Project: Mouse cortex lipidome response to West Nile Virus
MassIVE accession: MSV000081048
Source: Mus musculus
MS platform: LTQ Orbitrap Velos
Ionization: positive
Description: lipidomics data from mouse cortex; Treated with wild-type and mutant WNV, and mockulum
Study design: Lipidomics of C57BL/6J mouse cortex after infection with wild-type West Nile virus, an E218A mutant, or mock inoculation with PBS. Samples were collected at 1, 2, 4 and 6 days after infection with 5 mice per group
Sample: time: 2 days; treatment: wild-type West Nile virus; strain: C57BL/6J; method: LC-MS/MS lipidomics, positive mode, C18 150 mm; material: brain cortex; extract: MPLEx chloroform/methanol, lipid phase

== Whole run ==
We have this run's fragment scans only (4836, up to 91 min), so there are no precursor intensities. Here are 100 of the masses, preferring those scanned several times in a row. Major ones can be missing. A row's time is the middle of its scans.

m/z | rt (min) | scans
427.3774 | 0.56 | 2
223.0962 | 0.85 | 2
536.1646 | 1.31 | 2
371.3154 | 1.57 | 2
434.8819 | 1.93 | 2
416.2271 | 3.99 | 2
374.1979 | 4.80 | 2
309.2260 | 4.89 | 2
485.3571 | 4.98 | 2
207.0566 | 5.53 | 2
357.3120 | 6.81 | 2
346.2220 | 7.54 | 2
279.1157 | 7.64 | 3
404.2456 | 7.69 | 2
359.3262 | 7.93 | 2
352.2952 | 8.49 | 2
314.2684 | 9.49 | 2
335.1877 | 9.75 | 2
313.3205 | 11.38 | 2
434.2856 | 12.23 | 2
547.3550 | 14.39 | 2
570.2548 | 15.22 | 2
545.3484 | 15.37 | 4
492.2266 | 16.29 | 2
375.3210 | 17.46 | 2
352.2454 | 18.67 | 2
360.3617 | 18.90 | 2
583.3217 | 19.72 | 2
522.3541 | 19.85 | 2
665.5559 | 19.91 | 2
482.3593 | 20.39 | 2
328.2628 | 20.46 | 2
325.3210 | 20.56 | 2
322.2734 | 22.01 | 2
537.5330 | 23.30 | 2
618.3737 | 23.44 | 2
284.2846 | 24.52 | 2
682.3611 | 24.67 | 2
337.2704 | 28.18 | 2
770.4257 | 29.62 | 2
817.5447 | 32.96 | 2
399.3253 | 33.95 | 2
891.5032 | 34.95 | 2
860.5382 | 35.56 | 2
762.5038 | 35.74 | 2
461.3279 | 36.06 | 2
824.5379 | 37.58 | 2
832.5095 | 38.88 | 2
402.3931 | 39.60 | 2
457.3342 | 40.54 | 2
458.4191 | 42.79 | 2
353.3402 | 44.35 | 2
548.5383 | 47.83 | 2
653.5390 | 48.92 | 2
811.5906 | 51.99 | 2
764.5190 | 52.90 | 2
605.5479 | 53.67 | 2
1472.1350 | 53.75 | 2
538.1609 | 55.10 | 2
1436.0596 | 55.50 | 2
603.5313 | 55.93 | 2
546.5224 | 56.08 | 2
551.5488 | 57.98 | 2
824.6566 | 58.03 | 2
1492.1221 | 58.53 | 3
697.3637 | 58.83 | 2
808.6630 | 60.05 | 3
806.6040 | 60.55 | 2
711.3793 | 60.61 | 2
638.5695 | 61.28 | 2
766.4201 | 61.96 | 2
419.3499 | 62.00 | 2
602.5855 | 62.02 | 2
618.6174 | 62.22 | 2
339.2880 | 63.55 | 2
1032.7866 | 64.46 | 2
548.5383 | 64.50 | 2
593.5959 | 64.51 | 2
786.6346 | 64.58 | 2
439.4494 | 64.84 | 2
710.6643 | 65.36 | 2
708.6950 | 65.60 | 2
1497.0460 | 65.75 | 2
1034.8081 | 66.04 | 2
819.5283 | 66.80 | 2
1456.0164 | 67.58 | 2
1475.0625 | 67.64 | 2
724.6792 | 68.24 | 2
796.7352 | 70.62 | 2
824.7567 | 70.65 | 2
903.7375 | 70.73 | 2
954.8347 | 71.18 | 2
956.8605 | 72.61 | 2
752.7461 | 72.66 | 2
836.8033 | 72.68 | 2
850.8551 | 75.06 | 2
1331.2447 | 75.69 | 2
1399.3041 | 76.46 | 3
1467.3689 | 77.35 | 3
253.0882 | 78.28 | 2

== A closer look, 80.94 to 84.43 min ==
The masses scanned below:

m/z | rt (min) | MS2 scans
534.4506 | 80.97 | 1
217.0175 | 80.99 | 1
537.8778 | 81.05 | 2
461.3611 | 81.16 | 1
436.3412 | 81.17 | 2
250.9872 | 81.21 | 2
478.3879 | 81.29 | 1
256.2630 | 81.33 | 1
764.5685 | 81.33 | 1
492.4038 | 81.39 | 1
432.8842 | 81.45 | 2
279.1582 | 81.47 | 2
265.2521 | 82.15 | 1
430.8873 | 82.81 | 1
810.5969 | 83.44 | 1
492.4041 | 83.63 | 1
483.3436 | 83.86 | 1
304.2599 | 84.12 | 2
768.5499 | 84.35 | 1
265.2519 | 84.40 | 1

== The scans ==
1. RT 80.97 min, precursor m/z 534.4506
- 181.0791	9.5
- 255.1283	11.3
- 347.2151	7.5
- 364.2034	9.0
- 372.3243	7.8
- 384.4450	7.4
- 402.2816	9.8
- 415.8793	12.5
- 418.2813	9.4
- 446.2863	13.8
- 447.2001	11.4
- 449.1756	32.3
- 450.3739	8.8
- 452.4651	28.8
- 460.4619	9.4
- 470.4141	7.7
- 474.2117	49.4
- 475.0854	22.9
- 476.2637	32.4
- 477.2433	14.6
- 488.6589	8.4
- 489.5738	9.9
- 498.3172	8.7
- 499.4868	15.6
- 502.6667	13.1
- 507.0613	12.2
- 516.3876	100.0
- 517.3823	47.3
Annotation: Ion formula probably C33H60NO4+. This scan alone may not settle the call. Much of the strong signal is not assigned to this ion.

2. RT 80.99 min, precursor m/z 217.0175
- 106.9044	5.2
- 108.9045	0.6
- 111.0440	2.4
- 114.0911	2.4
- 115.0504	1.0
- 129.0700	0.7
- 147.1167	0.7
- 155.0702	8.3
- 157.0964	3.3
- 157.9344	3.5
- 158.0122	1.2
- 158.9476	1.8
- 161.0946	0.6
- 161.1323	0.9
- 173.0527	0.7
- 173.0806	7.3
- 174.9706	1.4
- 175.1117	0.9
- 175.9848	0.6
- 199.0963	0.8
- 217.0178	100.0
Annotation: Neutral losses: C3H6 to 174.9706. Small ions: 111.0440 C6H7O2+.

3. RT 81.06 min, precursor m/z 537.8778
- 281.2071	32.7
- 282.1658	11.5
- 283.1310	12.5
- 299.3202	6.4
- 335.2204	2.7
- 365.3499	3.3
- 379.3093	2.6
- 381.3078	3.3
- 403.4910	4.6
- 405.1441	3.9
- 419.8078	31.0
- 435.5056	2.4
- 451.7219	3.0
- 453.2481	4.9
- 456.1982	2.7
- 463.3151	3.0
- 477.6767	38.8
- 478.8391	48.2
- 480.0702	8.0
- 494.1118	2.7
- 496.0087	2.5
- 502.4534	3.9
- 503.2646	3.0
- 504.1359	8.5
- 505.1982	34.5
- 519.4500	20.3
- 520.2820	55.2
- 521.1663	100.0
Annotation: Likely inorganic or metal-containing ion. This scan alone may not settle the call. (p = 0.78)

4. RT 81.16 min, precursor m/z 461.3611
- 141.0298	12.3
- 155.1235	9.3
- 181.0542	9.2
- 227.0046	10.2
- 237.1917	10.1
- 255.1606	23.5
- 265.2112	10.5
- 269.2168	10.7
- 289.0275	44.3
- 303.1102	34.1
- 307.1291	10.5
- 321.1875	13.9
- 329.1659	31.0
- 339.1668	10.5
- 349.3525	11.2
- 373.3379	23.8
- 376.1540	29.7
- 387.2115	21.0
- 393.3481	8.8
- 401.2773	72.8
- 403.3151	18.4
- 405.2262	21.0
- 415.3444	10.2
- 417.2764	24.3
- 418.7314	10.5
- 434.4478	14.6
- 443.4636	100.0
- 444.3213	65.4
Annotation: Ion formula probably C29H49O4+. This scan alone may not settle the call.

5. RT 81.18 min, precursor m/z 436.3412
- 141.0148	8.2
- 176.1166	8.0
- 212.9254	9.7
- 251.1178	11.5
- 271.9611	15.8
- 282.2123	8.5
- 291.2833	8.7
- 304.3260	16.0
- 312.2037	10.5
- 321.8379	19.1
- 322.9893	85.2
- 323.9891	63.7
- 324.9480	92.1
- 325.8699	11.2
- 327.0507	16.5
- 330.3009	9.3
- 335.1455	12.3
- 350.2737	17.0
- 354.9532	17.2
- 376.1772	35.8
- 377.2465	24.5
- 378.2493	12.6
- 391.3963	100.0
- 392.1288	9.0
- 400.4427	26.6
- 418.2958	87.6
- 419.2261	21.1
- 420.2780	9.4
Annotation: Ion formula probably C26H46NO4+. Much of the strong signal is not assigned to this ion.

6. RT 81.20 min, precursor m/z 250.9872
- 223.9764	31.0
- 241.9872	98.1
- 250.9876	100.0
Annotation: Likely inorganic or metal-containing ion. (p = 0.80)

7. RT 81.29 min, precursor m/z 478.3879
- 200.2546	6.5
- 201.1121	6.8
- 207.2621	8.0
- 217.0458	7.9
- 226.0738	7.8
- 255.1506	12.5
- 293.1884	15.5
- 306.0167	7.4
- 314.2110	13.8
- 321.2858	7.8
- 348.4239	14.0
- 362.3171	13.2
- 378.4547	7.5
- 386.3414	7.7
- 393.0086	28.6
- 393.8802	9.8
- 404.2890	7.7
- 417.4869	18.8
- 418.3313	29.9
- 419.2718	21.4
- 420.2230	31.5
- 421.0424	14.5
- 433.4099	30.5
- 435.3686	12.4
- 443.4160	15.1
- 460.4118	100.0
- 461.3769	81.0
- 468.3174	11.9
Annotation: Ion formula probably C29H52NO4+.

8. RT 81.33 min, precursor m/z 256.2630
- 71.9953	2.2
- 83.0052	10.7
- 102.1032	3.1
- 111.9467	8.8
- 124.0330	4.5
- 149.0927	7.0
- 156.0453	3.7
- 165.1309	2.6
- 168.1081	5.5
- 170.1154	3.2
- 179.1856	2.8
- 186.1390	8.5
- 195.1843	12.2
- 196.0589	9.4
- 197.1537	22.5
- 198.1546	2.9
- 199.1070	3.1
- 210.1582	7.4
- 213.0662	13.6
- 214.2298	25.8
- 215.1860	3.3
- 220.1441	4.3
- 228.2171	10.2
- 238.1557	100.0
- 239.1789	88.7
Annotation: Ion formula probably C16H34NO+. This scan alone may not settle the call.

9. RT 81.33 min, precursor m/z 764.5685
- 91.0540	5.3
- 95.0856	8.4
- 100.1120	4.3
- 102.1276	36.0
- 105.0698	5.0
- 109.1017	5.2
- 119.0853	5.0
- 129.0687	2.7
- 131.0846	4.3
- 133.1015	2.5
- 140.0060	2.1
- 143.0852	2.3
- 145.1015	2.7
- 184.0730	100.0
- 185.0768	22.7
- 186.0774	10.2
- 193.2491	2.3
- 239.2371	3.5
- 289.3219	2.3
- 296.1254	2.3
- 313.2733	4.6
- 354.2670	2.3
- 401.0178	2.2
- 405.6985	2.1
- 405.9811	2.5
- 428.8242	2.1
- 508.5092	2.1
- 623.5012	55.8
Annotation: Small ions: 119.0853 C9H11+, 109.1017 C8H13+, 102.1276 C6H16N+, 95.0856 C7H11+, 91.0540 C7H7+.

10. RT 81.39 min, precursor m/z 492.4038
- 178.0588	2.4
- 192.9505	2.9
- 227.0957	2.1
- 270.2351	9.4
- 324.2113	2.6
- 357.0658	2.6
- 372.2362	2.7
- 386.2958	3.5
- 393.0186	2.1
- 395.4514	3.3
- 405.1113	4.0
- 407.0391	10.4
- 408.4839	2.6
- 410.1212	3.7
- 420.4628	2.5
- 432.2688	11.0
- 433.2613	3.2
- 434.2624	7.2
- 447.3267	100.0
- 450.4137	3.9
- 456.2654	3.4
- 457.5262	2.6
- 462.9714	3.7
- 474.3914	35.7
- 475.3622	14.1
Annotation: Ion formula probably C30H54NO4+.

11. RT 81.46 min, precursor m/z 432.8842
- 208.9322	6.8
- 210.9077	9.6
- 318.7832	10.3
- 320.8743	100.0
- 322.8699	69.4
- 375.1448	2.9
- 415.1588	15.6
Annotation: Likely inorganic or metal-containing ion. This scan alone may not settle the call. (p = 0.74)

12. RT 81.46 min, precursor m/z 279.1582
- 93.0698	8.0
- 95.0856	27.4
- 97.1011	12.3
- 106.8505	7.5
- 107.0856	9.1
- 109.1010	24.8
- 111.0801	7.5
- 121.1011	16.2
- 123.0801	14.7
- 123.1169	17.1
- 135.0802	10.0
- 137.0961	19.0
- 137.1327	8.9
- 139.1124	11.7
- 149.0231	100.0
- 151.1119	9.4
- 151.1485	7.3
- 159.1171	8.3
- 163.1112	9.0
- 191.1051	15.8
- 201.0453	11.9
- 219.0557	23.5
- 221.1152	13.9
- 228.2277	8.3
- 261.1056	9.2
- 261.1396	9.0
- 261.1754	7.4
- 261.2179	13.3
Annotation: Ion C16H23O4+, likely [M+H]+ of C16H22O4; structure open. (p = 0.90). Class: Benzene and substituted derivatives.
Peaks: 93.0698 = C7H9+ | 95.0856 = C7H11+ | 97.1011 = C7H13+ | 107.0856 = C8H11+ | 109.1010 = C8H13+ | 111.0801 = C7H11O+ | 121.1011 = C9H13+ | 123.0801 = C8H11O+ | 123.1169 = C9H15+ | 135.0802 = C9H11O+ | 137.0961 = C9H13O+ | 137.1327 = C10H17+ | 139.1124 = C9H15O+ | 149.0231 = C8H5O3+ | 151.1119 = C10H15O+ | 151.1485 = C11H19+ | 159.1171 = C12H15+ | 163.1112 = C11H15O+
Chance of each structure for C16H22O4 [M+H]+: Dibutyl phthalate, CCCCOC(=O)c1ccccc1C(=O)OCCCC, p=7% | Octyl hydrogen phthalate, CCCCCCCCOC(=O)c1ccccc1C(=O)O, p=4% | not listed, p=89%

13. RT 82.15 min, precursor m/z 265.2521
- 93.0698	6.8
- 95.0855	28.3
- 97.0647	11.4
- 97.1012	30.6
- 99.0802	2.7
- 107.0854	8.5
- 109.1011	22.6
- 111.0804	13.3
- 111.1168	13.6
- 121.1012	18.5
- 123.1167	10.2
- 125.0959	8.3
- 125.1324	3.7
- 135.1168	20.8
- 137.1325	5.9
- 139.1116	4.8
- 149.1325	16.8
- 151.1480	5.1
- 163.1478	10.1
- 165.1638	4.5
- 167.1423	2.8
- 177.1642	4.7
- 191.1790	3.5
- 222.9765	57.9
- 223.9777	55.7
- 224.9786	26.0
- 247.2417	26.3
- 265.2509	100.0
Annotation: Composition C18H33O+; not identified further. (p = 1.00).
Peaks: 93.0698 = C7H9+ | 95.0855 = C7H11+ | 97.0647 = C6H9O+ | 97.1012 = C7H13+ | 99.0802 = C6H11O+ | 107.0854 = C8H11+ | 109.1011 = C8H13+ | 111.0804 = C7H11O+ | 111.1168 = C8H15+ | 121.1012 = C9H13+ | 123.1167 = C9H15+ | 125.0959 = C8H13O+ | 125.1324 = C9H17+ | 135.1168 = C10H15+ | 137.1325 = C10H17+ | 139.1116 = C9H15O+ | 149.1325 = C11H17+ | 151.1480 = C11H19+ | 163.1478 = C12H19+ | 165.1638 = C12H21+ | 167.1423 = C11H19O+ (C7H14 lost) | 177.1642 = C13H21+ (C5H12O lost) | 191.1790 = C14H23+ (C4H10O lost) | 247.2417 = C18H31+ (H2O lost) | 265.2509 = C18H33O+ (precursor)

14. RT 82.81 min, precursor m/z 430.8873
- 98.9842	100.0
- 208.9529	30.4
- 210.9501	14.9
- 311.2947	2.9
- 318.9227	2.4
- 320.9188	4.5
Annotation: Likely inorganic or metal-containing ion. (p = 0.80)

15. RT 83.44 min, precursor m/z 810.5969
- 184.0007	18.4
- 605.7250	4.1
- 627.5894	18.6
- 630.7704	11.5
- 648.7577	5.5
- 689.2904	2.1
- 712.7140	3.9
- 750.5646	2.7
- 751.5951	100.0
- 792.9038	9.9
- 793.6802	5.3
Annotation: Ion formula probably C46H85NO8P+.

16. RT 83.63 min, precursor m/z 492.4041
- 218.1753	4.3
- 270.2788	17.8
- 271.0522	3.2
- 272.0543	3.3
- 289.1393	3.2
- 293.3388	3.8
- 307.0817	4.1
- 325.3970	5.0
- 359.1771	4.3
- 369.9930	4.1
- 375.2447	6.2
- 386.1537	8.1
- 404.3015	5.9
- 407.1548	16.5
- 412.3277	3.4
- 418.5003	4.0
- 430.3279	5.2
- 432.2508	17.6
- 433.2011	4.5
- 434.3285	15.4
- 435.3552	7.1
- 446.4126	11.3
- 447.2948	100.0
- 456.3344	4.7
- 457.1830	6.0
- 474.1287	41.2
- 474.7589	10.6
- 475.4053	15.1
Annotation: Ion formula probably C30H54NO4+.

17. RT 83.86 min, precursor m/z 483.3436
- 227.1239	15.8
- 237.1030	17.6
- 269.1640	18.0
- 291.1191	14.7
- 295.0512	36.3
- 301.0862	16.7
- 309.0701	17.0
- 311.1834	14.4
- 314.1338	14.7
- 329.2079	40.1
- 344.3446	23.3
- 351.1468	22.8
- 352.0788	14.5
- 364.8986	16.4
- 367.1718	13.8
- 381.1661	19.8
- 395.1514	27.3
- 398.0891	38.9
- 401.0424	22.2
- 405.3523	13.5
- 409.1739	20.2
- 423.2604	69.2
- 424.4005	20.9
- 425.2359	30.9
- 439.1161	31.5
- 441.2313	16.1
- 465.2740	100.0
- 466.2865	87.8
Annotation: Ion formula probably C29H48NaO4+. This ion alone may not settle the call.

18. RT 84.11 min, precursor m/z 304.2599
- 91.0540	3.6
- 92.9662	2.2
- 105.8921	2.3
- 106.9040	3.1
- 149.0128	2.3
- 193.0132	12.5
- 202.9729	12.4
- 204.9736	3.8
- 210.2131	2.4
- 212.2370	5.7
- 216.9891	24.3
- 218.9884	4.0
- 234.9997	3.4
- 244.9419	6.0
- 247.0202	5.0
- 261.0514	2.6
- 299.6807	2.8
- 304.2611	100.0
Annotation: Composition C18H35NNaO+; not identified further. This ion alone may not settle the call.

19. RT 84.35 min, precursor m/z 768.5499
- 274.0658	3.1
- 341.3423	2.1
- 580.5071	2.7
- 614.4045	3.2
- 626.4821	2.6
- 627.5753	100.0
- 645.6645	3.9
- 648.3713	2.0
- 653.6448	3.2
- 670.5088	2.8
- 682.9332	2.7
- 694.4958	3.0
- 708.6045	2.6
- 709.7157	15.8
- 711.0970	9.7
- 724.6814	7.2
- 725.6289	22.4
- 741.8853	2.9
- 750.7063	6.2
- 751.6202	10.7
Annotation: Ion formula probably C43H79NO8P+. This scan alone may not settle the call.

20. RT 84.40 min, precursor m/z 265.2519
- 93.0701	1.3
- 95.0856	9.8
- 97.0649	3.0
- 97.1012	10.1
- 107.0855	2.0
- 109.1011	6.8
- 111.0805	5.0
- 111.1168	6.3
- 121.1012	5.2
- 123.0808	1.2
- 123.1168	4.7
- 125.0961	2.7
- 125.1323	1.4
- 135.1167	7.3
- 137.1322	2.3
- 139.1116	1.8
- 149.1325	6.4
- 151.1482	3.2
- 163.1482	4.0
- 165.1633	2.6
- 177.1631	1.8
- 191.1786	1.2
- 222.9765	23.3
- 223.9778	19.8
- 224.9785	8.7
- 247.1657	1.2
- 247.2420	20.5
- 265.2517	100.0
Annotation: Composition C18H33O+; not identified further. (p = 1.00). Class: Fatty Acyls.
Peaks: 93.0701 = C7H9+ | 95.0856 = C7H11+ | 97.0649 = C6H9O+ | 97.1012 = C7H13+ | 107.0855 = C8H11+ | 109.1011 = C8H13+ | 111.0805 = C7H11O+ | 111.1168 = C8H15+ | 121.1012 = C9H13+ | 123.0808 = C8H11O+ | 123.1168 = C9H15+ | 125.0961 = C8H13O+ | 125.1323 = C9H17+ | 135.1167 = C10H15+ | 137.1322 = C10H17+ | 139.1116 = C9H15O+ | 149.1325 = C11H17+ | 151.1482 = C11H19+ | 163.1482 = C12H19+ | 165.1633 = C12H21+ | 177.1631 = C13H21+ (C5H12O lost) | 191.1786 = C14H23+ (C4H10O lost) | 247.2420 = C18H31+ (H2O lost) | 265.2517 = C18H33O+ (precursor)

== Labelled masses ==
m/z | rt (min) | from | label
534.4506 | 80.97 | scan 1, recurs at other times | tentatively C33H60NO4+ (the spectrum may be mixed) (perhaps background, or a peak's tail)
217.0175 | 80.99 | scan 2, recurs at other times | not assigned (perhaps background, or a peak's tail)
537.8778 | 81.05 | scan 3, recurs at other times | probably an inorganic or metal-containing ion (perhaps background, or a peak's tail)
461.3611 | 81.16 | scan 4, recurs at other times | tentatively C29H49O4+ (perhaps background, or a peak's tail)
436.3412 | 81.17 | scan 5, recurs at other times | tentatively C26H46NO4+ (the spectrum may be mixed) (perhaps background, or a peak's tail)
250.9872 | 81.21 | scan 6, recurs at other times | probably an inorganic or metal-containing ion (perhaps background, or a peak's tail)
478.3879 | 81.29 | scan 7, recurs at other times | tentatively C29H52NO4+ (perhaps background, or a peak's tail)
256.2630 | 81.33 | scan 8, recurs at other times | tentatively C16H34NO+ (perhaps background, or a peak's tail)
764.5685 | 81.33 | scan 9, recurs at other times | not assigned (perhaps background, or a peak's tail)
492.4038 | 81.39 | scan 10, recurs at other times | tentatively C30H54NO4+ (perhaps background, or a peak's tail)
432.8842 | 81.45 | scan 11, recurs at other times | probably an inorganic or metal-containing ion (perhaps background, or a peak's tail)
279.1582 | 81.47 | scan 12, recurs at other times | probably C16H22O4 [M+H]+ (perhaps background, or a peak's tail)
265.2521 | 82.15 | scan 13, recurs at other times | C18H33O+ (perhaps background, or a peak's tail)
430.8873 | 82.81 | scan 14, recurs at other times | probably an inorganic or metal-containing ion (perhaps background, or a peak's tail)
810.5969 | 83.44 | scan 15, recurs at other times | tentatively C46H85NO8P+ (perhaps background, or a peak's tail)
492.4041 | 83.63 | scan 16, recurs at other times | tentatively C30H54NO4+ (perhaps background, or a peak's tail)
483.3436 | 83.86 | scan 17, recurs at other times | tentatively C29H48NaO4+ (perhaps background, or a peak's tail)
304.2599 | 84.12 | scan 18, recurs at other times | probably C18H35NNaO+ (perhaps background, or a peak's tail)
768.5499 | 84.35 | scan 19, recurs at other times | tentatively C43H79NO8P+ (perhaps background, or a peak's tail)
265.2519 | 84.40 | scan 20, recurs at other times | C18H33O+ (perhaps background, or a peak's tail)